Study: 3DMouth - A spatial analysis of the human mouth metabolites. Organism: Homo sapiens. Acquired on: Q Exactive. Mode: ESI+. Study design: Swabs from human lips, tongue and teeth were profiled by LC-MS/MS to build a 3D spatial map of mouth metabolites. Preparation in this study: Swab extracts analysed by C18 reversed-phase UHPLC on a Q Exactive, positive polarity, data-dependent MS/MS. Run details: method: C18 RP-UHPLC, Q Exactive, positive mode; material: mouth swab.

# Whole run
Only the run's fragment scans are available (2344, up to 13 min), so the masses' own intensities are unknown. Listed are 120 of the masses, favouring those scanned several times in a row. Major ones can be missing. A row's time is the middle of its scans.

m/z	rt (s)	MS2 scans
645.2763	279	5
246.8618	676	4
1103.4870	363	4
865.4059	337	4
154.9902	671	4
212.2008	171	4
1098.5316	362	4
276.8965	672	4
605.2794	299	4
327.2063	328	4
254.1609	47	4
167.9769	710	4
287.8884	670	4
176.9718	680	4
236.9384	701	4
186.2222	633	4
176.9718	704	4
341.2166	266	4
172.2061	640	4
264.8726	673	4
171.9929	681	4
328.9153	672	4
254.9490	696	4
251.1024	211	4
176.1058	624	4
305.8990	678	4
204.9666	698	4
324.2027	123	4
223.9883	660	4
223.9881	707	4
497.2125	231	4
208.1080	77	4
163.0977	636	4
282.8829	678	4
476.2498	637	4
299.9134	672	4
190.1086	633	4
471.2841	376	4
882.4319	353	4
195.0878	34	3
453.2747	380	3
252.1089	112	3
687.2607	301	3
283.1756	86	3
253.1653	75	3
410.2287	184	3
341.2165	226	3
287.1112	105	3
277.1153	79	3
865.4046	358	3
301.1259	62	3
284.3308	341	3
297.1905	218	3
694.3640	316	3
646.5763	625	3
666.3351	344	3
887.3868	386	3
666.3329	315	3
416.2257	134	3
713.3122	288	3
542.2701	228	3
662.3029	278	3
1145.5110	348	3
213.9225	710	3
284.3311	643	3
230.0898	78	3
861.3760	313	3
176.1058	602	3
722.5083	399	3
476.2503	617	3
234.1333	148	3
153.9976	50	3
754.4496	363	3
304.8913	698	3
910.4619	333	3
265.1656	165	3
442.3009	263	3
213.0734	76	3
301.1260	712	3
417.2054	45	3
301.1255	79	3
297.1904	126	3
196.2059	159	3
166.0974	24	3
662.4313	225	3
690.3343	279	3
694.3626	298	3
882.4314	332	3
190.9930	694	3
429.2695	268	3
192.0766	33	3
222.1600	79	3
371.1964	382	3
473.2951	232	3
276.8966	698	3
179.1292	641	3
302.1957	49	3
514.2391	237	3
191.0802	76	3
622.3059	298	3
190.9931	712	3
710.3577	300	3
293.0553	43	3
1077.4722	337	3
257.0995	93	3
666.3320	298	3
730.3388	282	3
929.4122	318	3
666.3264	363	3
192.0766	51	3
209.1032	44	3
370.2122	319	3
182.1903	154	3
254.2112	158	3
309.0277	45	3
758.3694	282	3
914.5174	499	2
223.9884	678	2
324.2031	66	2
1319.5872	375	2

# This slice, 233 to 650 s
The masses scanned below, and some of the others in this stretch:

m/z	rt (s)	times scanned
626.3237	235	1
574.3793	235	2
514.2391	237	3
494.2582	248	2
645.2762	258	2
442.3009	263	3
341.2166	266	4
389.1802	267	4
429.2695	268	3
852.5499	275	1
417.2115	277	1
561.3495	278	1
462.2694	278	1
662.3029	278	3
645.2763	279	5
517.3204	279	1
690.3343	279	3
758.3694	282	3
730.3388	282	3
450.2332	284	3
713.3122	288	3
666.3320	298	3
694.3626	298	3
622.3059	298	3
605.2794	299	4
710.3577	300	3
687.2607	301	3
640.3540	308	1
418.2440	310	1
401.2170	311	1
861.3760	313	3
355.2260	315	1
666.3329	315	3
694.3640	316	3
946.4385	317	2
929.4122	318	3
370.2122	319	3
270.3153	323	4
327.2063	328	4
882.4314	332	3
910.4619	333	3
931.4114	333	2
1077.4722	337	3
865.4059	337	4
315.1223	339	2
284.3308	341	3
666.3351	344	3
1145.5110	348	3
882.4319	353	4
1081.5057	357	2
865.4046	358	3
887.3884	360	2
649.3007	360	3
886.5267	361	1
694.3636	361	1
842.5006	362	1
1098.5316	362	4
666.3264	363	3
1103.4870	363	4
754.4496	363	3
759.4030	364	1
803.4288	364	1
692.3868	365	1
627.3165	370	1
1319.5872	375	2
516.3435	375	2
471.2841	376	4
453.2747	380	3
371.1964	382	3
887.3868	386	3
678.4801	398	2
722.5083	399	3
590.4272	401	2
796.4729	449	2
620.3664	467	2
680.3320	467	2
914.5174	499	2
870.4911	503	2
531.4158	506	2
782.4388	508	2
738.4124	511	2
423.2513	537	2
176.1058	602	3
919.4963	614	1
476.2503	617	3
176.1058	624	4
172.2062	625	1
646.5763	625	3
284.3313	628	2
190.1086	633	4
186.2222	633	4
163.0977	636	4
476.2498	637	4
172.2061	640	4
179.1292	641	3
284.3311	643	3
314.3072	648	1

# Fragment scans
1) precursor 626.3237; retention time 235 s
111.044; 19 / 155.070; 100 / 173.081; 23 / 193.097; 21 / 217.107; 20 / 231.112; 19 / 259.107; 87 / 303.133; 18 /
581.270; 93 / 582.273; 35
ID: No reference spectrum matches. No formula scored well. Precursor loses C2H7N to 581.270.

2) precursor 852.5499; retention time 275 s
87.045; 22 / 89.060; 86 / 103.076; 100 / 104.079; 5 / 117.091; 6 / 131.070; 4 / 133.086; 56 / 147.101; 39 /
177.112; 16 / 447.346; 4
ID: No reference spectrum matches. No formula scored well. Small ions: 89.060 C4H9O2+, 87.045 C4H7O2+.

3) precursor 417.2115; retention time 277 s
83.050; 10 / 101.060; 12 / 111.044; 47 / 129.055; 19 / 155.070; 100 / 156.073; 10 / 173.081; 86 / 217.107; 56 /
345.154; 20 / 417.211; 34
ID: C20H33O9+; most likely C20H32O9 as [M+H]+. No structure assigned. Confidence 0.73.
Fragment ions:
  m/z 417.211 C20H33O9+ (precursor)
  m/z 345.154 C16H25O8+
  m/z 217.107 C10H17O5+
  m/z 173.081 C8H13O4+
  m/z 129.055 C6H9O3+
  m/z 111.044 C6H7O2+
  m/z 101.060 C5H9O2+
  m/z 83.050 C5H7O+
Ranked candidates for C20H32O9 [M+H]+:
  O=C1CCCCC(=O)OCCOCCOC(=O)CCCCC(=O)OCCCCO1 (in silico): 12%
  CC1CCOC(=O)CCCCC(=O)OCCOCCOC(=O)CCCCC(=O)O1 (in silico): 3%
  other: 85%

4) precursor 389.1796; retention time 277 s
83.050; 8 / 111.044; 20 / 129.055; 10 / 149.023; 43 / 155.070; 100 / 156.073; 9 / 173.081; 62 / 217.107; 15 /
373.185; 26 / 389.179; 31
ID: Tentatively 1,4,7,14,17-pentaoxacyclotricosane-8,13,18,23-tetrone, O=C1CCCCC(=O)OCCOC(=O)CCCCC(=O)OCCOCCO1 (C18H28O9, [M+H]+). Confidence 0.64.
Fragment ions:
  m/z 389.179 C18H29O9+ (precursor)
  m/z 217.107 C10H17O5+
  m/z 173.081 C8H13O4+
  m/z 149.023 C8H5O3+
  m/z 129.055 C6H9O3+
  m/z 111.044 C6H7O2+
  m/z 83.050 C5H7O+
Ranked candidates for C18H28O9 [M+H]+:
  1,4,7,14,17-pentaoxacyclotricosane-8,13,18,23-tetrone, O=C1CCCCC(=O)OCCOC(=O)CCCCC(=O)OCCOCCO1: 64%
  other: 36%

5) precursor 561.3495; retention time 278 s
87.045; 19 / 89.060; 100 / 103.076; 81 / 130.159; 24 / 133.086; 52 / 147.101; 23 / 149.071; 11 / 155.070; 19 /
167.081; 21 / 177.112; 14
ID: C25H53O13+; most likely C25H52O13 as [M+H]+. No structure assigned. Confidence 0.82. Class: Organooxygen compounds.
Fragment ions:
  m/z 177.112 C8H17O4+
  m/z 147.101 C7H15O3+
  m/z 103.076 C5H11O2+
  m/z 89.060 C4H9O2+
  m/z 87.045 C4H7O2+
Ranked candidates for C25H52O13 [M+H]+:
  COCCOCCOCCOCCOCCOCCOCCOCCOCCOCCOCCOCCO: 43%
  other: 57%

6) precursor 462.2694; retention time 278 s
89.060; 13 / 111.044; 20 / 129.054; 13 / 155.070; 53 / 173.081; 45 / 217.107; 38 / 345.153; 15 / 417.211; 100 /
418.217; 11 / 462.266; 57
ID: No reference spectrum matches. No formula scored well. Precursor loses C2H7N to 417.211. Small ions: 89.060 C4H9O2+.

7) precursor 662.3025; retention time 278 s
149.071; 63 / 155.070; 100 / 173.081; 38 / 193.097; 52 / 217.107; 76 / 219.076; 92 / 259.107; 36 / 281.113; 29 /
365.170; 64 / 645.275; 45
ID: Ion formula probably C31H44N5O11+. Confidence 0.63.
Fragment ions:
  m/z 645.275 C31H41N4O11+
  m/z 281.113 C13H17N2O5+
  m/z 259.107 C14H15N2O3+
  m/z 219.076 C11H11N2O3+
  m/z 217.107 C10H17O5+
  m/z 193.097 C10H13N2O2+
  m/z 173.081 C8H13O4+
  m/z 149.071 C8H9N2O+

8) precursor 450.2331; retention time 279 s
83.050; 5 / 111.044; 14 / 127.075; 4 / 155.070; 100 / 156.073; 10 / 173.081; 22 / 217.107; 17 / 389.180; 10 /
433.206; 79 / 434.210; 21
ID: Likely 1,4,7,14,17,20-hexaoxacyclohexacosane-8,13,21,26-tetrone, O=C1CCCCC(=O)OCCOCCOC(=O)CCCCC(=O)OCCOCCO1 (C20H32O10, [M+NH4]+). Confidence 0.74. Class: Carboxylic acids and derivatives.
Fragment ions:
  m/z 433.206 C20H33O10+
  m/z 389.180 C18H29O9+
  m/z 217.107 C10H17O5+
  m/z 173.081 C8H13O4+
  m/z 111.044 C6H7O2+
  m/z 83.050 C5H7O+
Ranked candidates for C20H32O10 [M+NH4]+:
  1,4,7,14,17,20-hexaoxacyclohexacosane-8,13,21,26-tetrone, O=C1CCCCC(=O)OCCOCCOC(=O)CCCCC(=O)OCCOCCO1: 74%
  other: 26%

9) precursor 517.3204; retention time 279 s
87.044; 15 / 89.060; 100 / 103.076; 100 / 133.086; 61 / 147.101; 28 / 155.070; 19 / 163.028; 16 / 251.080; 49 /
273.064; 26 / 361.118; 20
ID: [M+H]+ of C23H48O12; a weak lead is COCCOCCOCCOCCOCCOCCOCCOCCOCCOCCOCCO or something close to it. Confidence 0.51.
Fragment ions:
  m/z 147.101 C7H15O3+
  m/z 103.076 C5H11O2+
  m/z 89.060 C4H9O2+
  m/z 87.044 C4H7O2+
Ranked candidates for C23H48O12 [M+H]+:
  COCCOCCOCCOCCOCCOCCOCCOCCOCCOCCOCCO: 36%
  other: 64%

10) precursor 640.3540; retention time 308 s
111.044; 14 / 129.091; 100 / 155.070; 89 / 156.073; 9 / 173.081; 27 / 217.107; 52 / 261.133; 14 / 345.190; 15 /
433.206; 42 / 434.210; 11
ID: C29H54NO14+; most likely C29H50O14 as [M+NH4]+. No structure assigned. Confidence 0.90.
Fragment ions:
  m/z 433.206 C20H33O10+
  m/z 345.190 C17H29O7+
  m/z 261.133 C12H21O6+
  m/z 217.107 C10H17O5+
  m/z 173.081 C8H13O4+
  m/z 129.091 C7H13O2+
  m/z 111.044 C6H7O2+

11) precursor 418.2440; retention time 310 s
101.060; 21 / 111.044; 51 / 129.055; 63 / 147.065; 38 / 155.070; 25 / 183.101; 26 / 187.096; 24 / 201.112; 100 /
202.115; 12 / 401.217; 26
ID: The ion is C20H36NO8+. Confidence 1.00.
Fragment ions:
  m/z 401.217 C20H33O8+
  m/z 201.112 C10H17O4+
  m/z 187.096 C9H15O4+
  m/z 183.101 C10H15O3+
  m/z 147.065 C6H11O4+
  m/z 129.055 C6H9O3+
  m/z 111.044 C6H7O2+
  m/z 101.060 C5H9O2+

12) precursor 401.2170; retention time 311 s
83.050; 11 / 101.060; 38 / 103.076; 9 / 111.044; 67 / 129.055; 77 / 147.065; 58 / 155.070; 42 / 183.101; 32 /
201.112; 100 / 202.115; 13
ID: The ion is C20H33O8+. Confidence 0.96.
Fragment ions:
  m/z 201.112 C10H17O4+
  m/z 183.101 C10H15O3+
  m/z 147.065 C6H11O4+
  m/z 129.055 C6H9O3+
  m/z 111.044 C6H7O2+
  m/z 103.076 C5H11O2+
  m/z 101.060 C5H9O2+
  m/z 83.050 C5H7O+

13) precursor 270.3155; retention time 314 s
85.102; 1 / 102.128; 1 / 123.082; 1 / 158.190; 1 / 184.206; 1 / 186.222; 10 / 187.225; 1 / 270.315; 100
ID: The ion is C18H40N+. Confidence 1.00. Class: Organonitrogen compounds.
Fragment ions:
  m/z 270.315 C18H40N+ (precursor)
  m/z 186.222 C12H28N+
  m/z 184.206 C12H26N+
  m/z 158.190 C10H24N+
  m/z 102.128 C6H16N+
  m/z 85.102 C6H13+

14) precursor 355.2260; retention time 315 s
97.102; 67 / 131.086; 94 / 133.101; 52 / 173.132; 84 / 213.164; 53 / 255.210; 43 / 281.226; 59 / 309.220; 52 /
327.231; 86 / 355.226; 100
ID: The ion is C23H31O3+. Confidence 0.99.
Fragment ions:
  m/z 355.226 C23H31O3+ (precursor)
  m/z 327.231 C22H31O2+
  m/z 309.220 C22H29O+
  m/z 281.226 C21H29+
  m/z 255.210 C19H27+
  m/z 213.164 C16H21+
  m/z 173.132 C13H17+
  m/z 131.086 C10H11+
  m/z 97.102 C7H13+

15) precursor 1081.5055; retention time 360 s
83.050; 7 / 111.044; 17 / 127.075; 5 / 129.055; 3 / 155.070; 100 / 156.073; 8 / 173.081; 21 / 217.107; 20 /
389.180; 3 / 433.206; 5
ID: Ion formula probably C50H81O25+. Confidence 0.56.
Fragment ions:
  m/z 433.206 C20H33O10+
  m/z 217.107 C10H17O5+
  m/z 173.081 C8H13O4+
  m/z 127.075 C7H11O2+
  m/z 111.044 C6H7O2+
  m/z 83.050 C5H7O+

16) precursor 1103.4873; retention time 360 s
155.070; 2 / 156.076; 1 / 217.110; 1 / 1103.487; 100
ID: Ion formula probably C52H79O25+. This scan alone may not settle the call. Confidence 0.74.
Ranked candidates for C52H78O25 [M+H]+:
  COCC1OC(OC2C(COCc3ccccc3)OC(C)C(OC)C2OC)C(OC)C(OC)C1OC1OC(CO)C(OC2OC(CO)C(OC3OC4COC(c5ccccc5)OC4C(O)C3O)C(O)C2O)C(OC)C1OC: 11%
  other: 89%

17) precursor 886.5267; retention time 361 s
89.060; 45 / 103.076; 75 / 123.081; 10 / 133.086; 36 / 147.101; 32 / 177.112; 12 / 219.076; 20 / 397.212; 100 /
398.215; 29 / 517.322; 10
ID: Ion formula probably C44H76N3O15+. Confidence 0.52.
Fragment ions:
  m/z 517.322 C23H49O12+
  m/z 397.212 C23H29N2O4+
  m/z 219.076 C11H11N2O3+
  m/z 177.112 C8H17O4+
  m/z 147.101 C7H15O3+
  m/z 123.081 C8H11O+
  m/z 103.076 C5H11O2+
  m/z 89.060 C4H9O2+

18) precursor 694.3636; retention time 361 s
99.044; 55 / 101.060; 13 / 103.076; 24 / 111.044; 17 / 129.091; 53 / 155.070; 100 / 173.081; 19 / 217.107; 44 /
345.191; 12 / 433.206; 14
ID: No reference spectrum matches. Tentative formulas, best first: C32H56NO15+, score 0.31.

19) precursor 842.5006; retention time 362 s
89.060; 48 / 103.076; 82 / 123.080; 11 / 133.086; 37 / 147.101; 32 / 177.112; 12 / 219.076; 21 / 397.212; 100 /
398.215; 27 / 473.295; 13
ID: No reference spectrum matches. No formula scored well. Small ions: 89.060 C4H9O2+.

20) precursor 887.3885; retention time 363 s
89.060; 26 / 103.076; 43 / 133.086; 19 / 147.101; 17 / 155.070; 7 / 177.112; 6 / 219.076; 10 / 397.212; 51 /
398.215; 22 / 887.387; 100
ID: C40H64NaO20+; most likely C40H64O20 as [M+Na]+. No structure assigned. This ion alone may not settle the call. Confidence 0.85.
Fragment ions:
  m/z 887.387 C40H64NaO20+ (precursor)
  m/z 177.112 C8H17O4+
  m/z 147.101 C7H15O3+
  m/z 103.076 C5H11O2+
  m/z 89.060 C4H9O2+

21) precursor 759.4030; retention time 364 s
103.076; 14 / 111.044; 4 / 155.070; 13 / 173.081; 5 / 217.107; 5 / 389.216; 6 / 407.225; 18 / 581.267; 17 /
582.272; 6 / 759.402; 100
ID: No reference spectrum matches. No formula scored well.

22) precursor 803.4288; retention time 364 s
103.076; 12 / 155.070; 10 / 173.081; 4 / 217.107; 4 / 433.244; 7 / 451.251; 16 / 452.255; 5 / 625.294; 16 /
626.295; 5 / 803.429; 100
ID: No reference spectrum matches. No formula scored well.

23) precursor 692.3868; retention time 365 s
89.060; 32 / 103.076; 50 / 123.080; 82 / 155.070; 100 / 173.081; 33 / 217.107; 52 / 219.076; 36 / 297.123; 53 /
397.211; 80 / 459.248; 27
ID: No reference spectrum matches. No formula scored well. Small ions: 89.060 C4H9O2+.

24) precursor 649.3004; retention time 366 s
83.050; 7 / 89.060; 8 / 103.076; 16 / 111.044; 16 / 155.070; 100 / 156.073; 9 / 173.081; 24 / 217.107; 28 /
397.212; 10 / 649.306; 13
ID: Ion formula probably C30H49O15+. Confidence 0.66.
Fragment ions:
  m/z 649.306 C30H49O15+ (precursor)
  m/z 217.107 C10H17O5+
  m/z 173.081 C8H13O4+
  m/z 111.044 C6H7O2+
  m/z 103.076 C5H11O2+
  m/z 89.060 C4H9O2+
  m/z 83.050 C5H7O+
Ranked candidates for C30H48O15 [M+H]+:
  O=C1CCCCC(=O)OCCOCCOC(=O)CCCCC(=O)OCCOCCOC(=O)CCCCC(=O)OCCOCCO1 (in silico): 22%
  other: 78%

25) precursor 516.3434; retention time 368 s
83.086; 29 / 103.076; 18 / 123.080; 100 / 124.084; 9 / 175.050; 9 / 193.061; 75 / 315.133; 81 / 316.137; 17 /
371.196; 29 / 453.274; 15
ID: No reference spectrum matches. No formula scored well. Small ions: 83.086 C6H11+.

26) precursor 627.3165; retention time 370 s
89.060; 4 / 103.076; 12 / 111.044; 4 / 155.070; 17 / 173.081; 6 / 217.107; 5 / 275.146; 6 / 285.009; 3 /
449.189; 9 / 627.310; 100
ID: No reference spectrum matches. No formula scored well. Small ions: 89.060 C4H9O2+.

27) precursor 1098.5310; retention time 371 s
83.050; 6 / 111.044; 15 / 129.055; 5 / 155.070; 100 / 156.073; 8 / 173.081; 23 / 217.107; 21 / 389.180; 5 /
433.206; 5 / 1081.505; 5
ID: C50H84NO25+; most likely C50H80O25 as [M+NH4]+. No structure assigned. Confidence 0.75.
Fragment ions:
  m/z 1081.505 C50H81O25+
  m/z 433.206 C20H33O10+
  m/z 389.180 C18H29O9+
  m/z 217.107 C10H17O5+
  m/z 173.081 C8H13O4+
  m/z 129.055 C6H9O3+
  m/z 111.044 C6H7O2+
  m/z 83.050 C5H7O+

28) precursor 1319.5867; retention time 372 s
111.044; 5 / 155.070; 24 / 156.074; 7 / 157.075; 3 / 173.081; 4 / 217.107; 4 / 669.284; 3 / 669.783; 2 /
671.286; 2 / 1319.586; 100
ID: C60H96NaO30+; most likely C30H48O15 as [2M+Na]+. No structure assigned. Confidence 0.88. Class: Carboxylic acids and derivatives. This ion alone may not settle the call.
Fragment ions:
  m/z 1319.586 C60H96NaO30+ (precursor)
  m/z 173.081 C8H13O4+
  m/z 111.044 C6H7O2+

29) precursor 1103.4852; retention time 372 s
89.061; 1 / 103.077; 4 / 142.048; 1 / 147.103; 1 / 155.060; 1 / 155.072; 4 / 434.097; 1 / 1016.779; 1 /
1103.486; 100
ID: Comes out with scan 27, and the two masses fit one molecule, C50H80O25, as [M+NH4]+ there and [M+Na]+ here. Going by this scan only: Ion formula probably C52H79O25+. This scan alone may not settle the call. Confidence 0.73.
Fragment ions:
  m/z 1103.486 C52H79O25+ (precursor)
  m/z 147.103 C7H15O3+
  m/z 103.077 C5H11O2+
  m/z 89.061 C4H9O2+
Ranked candidates for C52H78O25 [M+H]+:
  COCC1OC(OC2C(COCc3ccccc3)OC(C)C(OC)C2OC)C(OC)C(OC)C1OC1OC(CO)C(OC2OC(CO)C(OC3OC4COC(c5ccccc5)OC4C(O)C3O)C(O)C2O)C(OC)C1OC: 11%
  other: 89%

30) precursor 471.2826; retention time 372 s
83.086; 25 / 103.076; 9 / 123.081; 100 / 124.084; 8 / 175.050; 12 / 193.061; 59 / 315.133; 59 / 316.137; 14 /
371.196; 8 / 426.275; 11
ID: Ion formula probably C27H39N2O5+. Confidence 0.52.
Fragment ions:
  m/z 371.196 C21H27N2O4+
  m/z 315.133 C17H19N2O4+
  m/z 193.061 C9H9N2O3+
  m/z 175.050 C9H7N2O2+
  m/z 123.081 C8H11O+
  m/z 103.076 C5H11O2+
  m/z 83.086 C6H11+

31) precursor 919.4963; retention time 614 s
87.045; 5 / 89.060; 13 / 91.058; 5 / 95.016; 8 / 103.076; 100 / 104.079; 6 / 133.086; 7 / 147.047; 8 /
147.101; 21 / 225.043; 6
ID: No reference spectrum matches. No formula scored well. Small ions: 89.060 C4H9O2+, 87.045 C4H7O2+.

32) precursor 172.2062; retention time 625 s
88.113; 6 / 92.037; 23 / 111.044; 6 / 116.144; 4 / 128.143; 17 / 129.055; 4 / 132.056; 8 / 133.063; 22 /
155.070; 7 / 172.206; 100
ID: Ion formula probably C11H26N+. This spectrum alone may not be enough to confirm it.

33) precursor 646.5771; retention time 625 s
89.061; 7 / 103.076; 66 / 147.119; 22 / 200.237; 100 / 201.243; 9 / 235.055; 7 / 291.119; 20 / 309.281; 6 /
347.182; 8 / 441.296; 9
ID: Ion formula probably C41H76NO4+. This scan alone may not settle the call. Confidence 0.70.
Fragment ions:
  m/z 309.281 C20H37O2+
  m/z 200.237 C13H30N+
  m/z 103.076 C5H11O2+

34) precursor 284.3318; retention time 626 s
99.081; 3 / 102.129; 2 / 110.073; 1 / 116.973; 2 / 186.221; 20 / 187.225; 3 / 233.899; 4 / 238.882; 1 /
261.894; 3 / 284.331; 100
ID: Ion formula probably C19H42N+. This scan alone may not settle the call. Confidence 0.80.
Fragment ions:
  m/z 284.331 C19H42N+ (precursor)
  m/z 186.221 C12H28N+

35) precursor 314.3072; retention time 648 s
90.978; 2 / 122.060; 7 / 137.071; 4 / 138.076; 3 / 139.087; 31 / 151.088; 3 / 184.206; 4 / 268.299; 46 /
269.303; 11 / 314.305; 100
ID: C19H40NO2+; most likely C19H39NO2 as [M+H]+. No structure assigned.

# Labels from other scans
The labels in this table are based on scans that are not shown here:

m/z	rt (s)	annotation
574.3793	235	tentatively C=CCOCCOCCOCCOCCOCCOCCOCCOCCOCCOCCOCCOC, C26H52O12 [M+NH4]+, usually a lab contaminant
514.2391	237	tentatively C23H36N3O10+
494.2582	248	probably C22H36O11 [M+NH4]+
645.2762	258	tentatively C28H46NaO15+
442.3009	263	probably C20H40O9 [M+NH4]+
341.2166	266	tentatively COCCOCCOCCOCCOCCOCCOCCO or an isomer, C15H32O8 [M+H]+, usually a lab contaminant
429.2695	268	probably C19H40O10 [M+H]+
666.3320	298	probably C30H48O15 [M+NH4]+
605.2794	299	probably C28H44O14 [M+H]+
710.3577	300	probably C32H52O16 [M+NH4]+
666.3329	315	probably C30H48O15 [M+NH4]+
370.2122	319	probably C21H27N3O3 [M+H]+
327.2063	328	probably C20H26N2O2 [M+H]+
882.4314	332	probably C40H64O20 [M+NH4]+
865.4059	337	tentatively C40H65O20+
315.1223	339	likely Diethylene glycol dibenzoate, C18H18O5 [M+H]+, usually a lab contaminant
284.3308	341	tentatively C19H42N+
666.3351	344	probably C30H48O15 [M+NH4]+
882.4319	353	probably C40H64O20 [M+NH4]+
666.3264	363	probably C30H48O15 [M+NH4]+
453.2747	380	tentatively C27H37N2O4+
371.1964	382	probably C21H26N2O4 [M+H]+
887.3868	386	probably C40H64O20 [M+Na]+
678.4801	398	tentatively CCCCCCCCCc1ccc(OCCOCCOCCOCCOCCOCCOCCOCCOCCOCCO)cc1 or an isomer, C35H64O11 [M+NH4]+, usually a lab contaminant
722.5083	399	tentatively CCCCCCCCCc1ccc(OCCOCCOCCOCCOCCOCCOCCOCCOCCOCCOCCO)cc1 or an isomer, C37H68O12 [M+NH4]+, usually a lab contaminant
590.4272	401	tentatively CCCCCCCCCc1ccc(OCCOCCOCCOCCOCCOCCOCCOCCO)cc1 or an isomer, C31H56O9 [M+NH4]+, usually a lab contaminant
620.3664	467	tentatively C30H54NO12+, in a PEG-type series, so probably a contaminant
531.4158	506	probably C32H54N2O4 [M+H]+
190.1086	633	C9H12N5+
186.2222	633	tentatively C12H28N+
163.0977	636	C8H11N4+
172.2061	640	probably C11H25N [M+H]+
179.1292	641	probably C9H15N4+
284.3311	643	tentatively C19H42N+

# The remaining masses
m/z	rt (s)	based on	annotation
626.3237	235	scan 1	unknown
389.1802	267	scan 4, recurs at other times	tentatively 1,4,7,14,17-pentaoxacyclotricosane-8,13,18,23-tetrone, C18H28O9 [M+H]+, usually a lab contaminant (perhaps background, or a peak's tail)
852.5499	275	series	probably an ethoxylated polymer, one of a series with steps of C2H4O
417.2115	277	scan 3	probably C20H32O9 [M+H]+
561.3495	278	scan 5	probably C25H52O13 [M+H]+
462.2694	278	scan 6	unknown
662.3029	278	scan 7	tentatively C31H44N5O11+
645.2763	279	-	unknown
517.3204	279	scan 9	tentatively COCCOCCOCCOCCOCCOCCOCCOCCOCCOCCOCCO or an isomer, C23H48O12 [M+H]+, usually a lab contaminant
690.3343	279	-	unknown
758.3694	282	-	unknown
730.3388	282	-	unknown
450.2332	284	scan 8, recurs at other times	likely 1,4,7,14,17,20-hexaoxacyclohexacosane-8,13,21,26-tetrone, C20H32O10 [M+NH4]+, usually a lab contaminant (perhaps background, or a peak's tail)
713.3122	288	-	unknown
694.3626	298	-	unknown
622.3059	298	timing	probably [M+NH4]+ of the molecule that gives 605.2794 (C28H44O14)
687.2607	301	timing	probably [M+K]+ of the molecule that gives 666.3320 (C30H48O15)
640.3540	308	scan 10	probably C29H50O14 [M+NH4]+
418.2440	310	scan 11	C20H36NO8+
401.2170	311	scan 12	C20H33O8+
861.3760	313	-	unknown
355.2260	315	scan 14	C23H31O3+
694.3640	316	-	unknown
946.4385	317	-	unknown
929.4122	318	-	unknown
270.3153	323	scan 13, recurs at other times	C18H40N+ (perhaps background, or a peak's tail)
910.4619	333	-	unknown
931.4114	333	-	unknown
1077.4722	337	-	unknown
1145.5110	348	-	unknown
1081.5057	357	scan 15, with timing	probably [M+H]+ of the molecule that gives 1098.5316 (C50H80O25)
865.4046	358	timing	probably [M+H]+ of the molecule that gives 887.3884 (C40H64O20)
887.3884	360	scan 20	probably C40H64O20 [M+Na]+
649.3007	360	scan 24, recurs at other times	tentatively C30H49O15+ (perhaps background, or a peak's tail)
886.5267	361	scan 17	tentatively C44H76N3O15+
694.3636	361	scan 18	unknown
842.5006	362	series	probably an ethoxylated polymer, one of a series with steps of C2H4O
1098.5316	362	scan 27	probably C50H80O25 [M+NH4]+
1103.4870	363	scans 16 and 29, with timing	tentatively C52H79O25+, though it may just be [M+Na]+ of the molecule that gives 1098.5316 (C50H80O25)
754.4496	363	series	probably an ethoxylated polymer, one of a series with steps of C2H4O
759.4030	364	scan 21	unknown
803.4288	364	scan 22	unknown
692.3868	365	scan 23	unknown
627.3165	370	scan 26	unknown
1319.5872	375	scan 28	probably C30H48O15 [2M+Na]+
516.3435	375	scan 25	unknown
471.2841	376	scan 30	tentatively C27H39N2O5+
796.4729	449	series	probably an ethoxylated polymer, one of a series with steps of C2H4O
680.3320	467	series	probably an ethoxylated polymer, one of a series with steps of C2H4O
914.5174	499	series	probably an ethoxylated polymer, one of a series with steps of C2H4O
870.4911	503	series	probably an ethoxylated polymer, one of a series with steps of C2H4O
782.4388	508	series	probably an ethoxylated polymer, one of a series with steps of C2H4O
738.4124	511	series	probably an ethoxylated polymer, one of a series with steps of C2H4O
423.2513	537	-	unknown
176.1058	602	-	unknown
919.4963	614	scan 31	unknown
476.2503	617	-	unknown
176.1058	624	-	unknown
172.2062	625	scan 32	tentatively C11H26N+
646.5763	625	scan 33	tentatively C41H76NO4+
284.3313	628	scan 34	tentatively C19H42N+
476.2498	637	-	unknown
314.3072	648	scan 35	probably C19H39NO2 [M+H]+

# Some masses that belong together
- At 298 s, 2 masses probably come from one molecule, C30H48O15: 666.3320 [M+NH4]+ and 687.2607 [M+K]+.
- At 299 s, 2 masses probably come from one molecule, C28H44O14: 605.2794 [M+H]+ and 622.3059 [M+NH4]+.
- At 360 s, 2 masses probably come from one molecule, C40H64O20: 887.3884 [M+Na]+ and 865.4046 [M+H]+.
- At 362 s, 2 masses probably come from one molecule, C50H80O25: 1098.5316 [M+NH4]+ and 1081.5057 [M+H]+.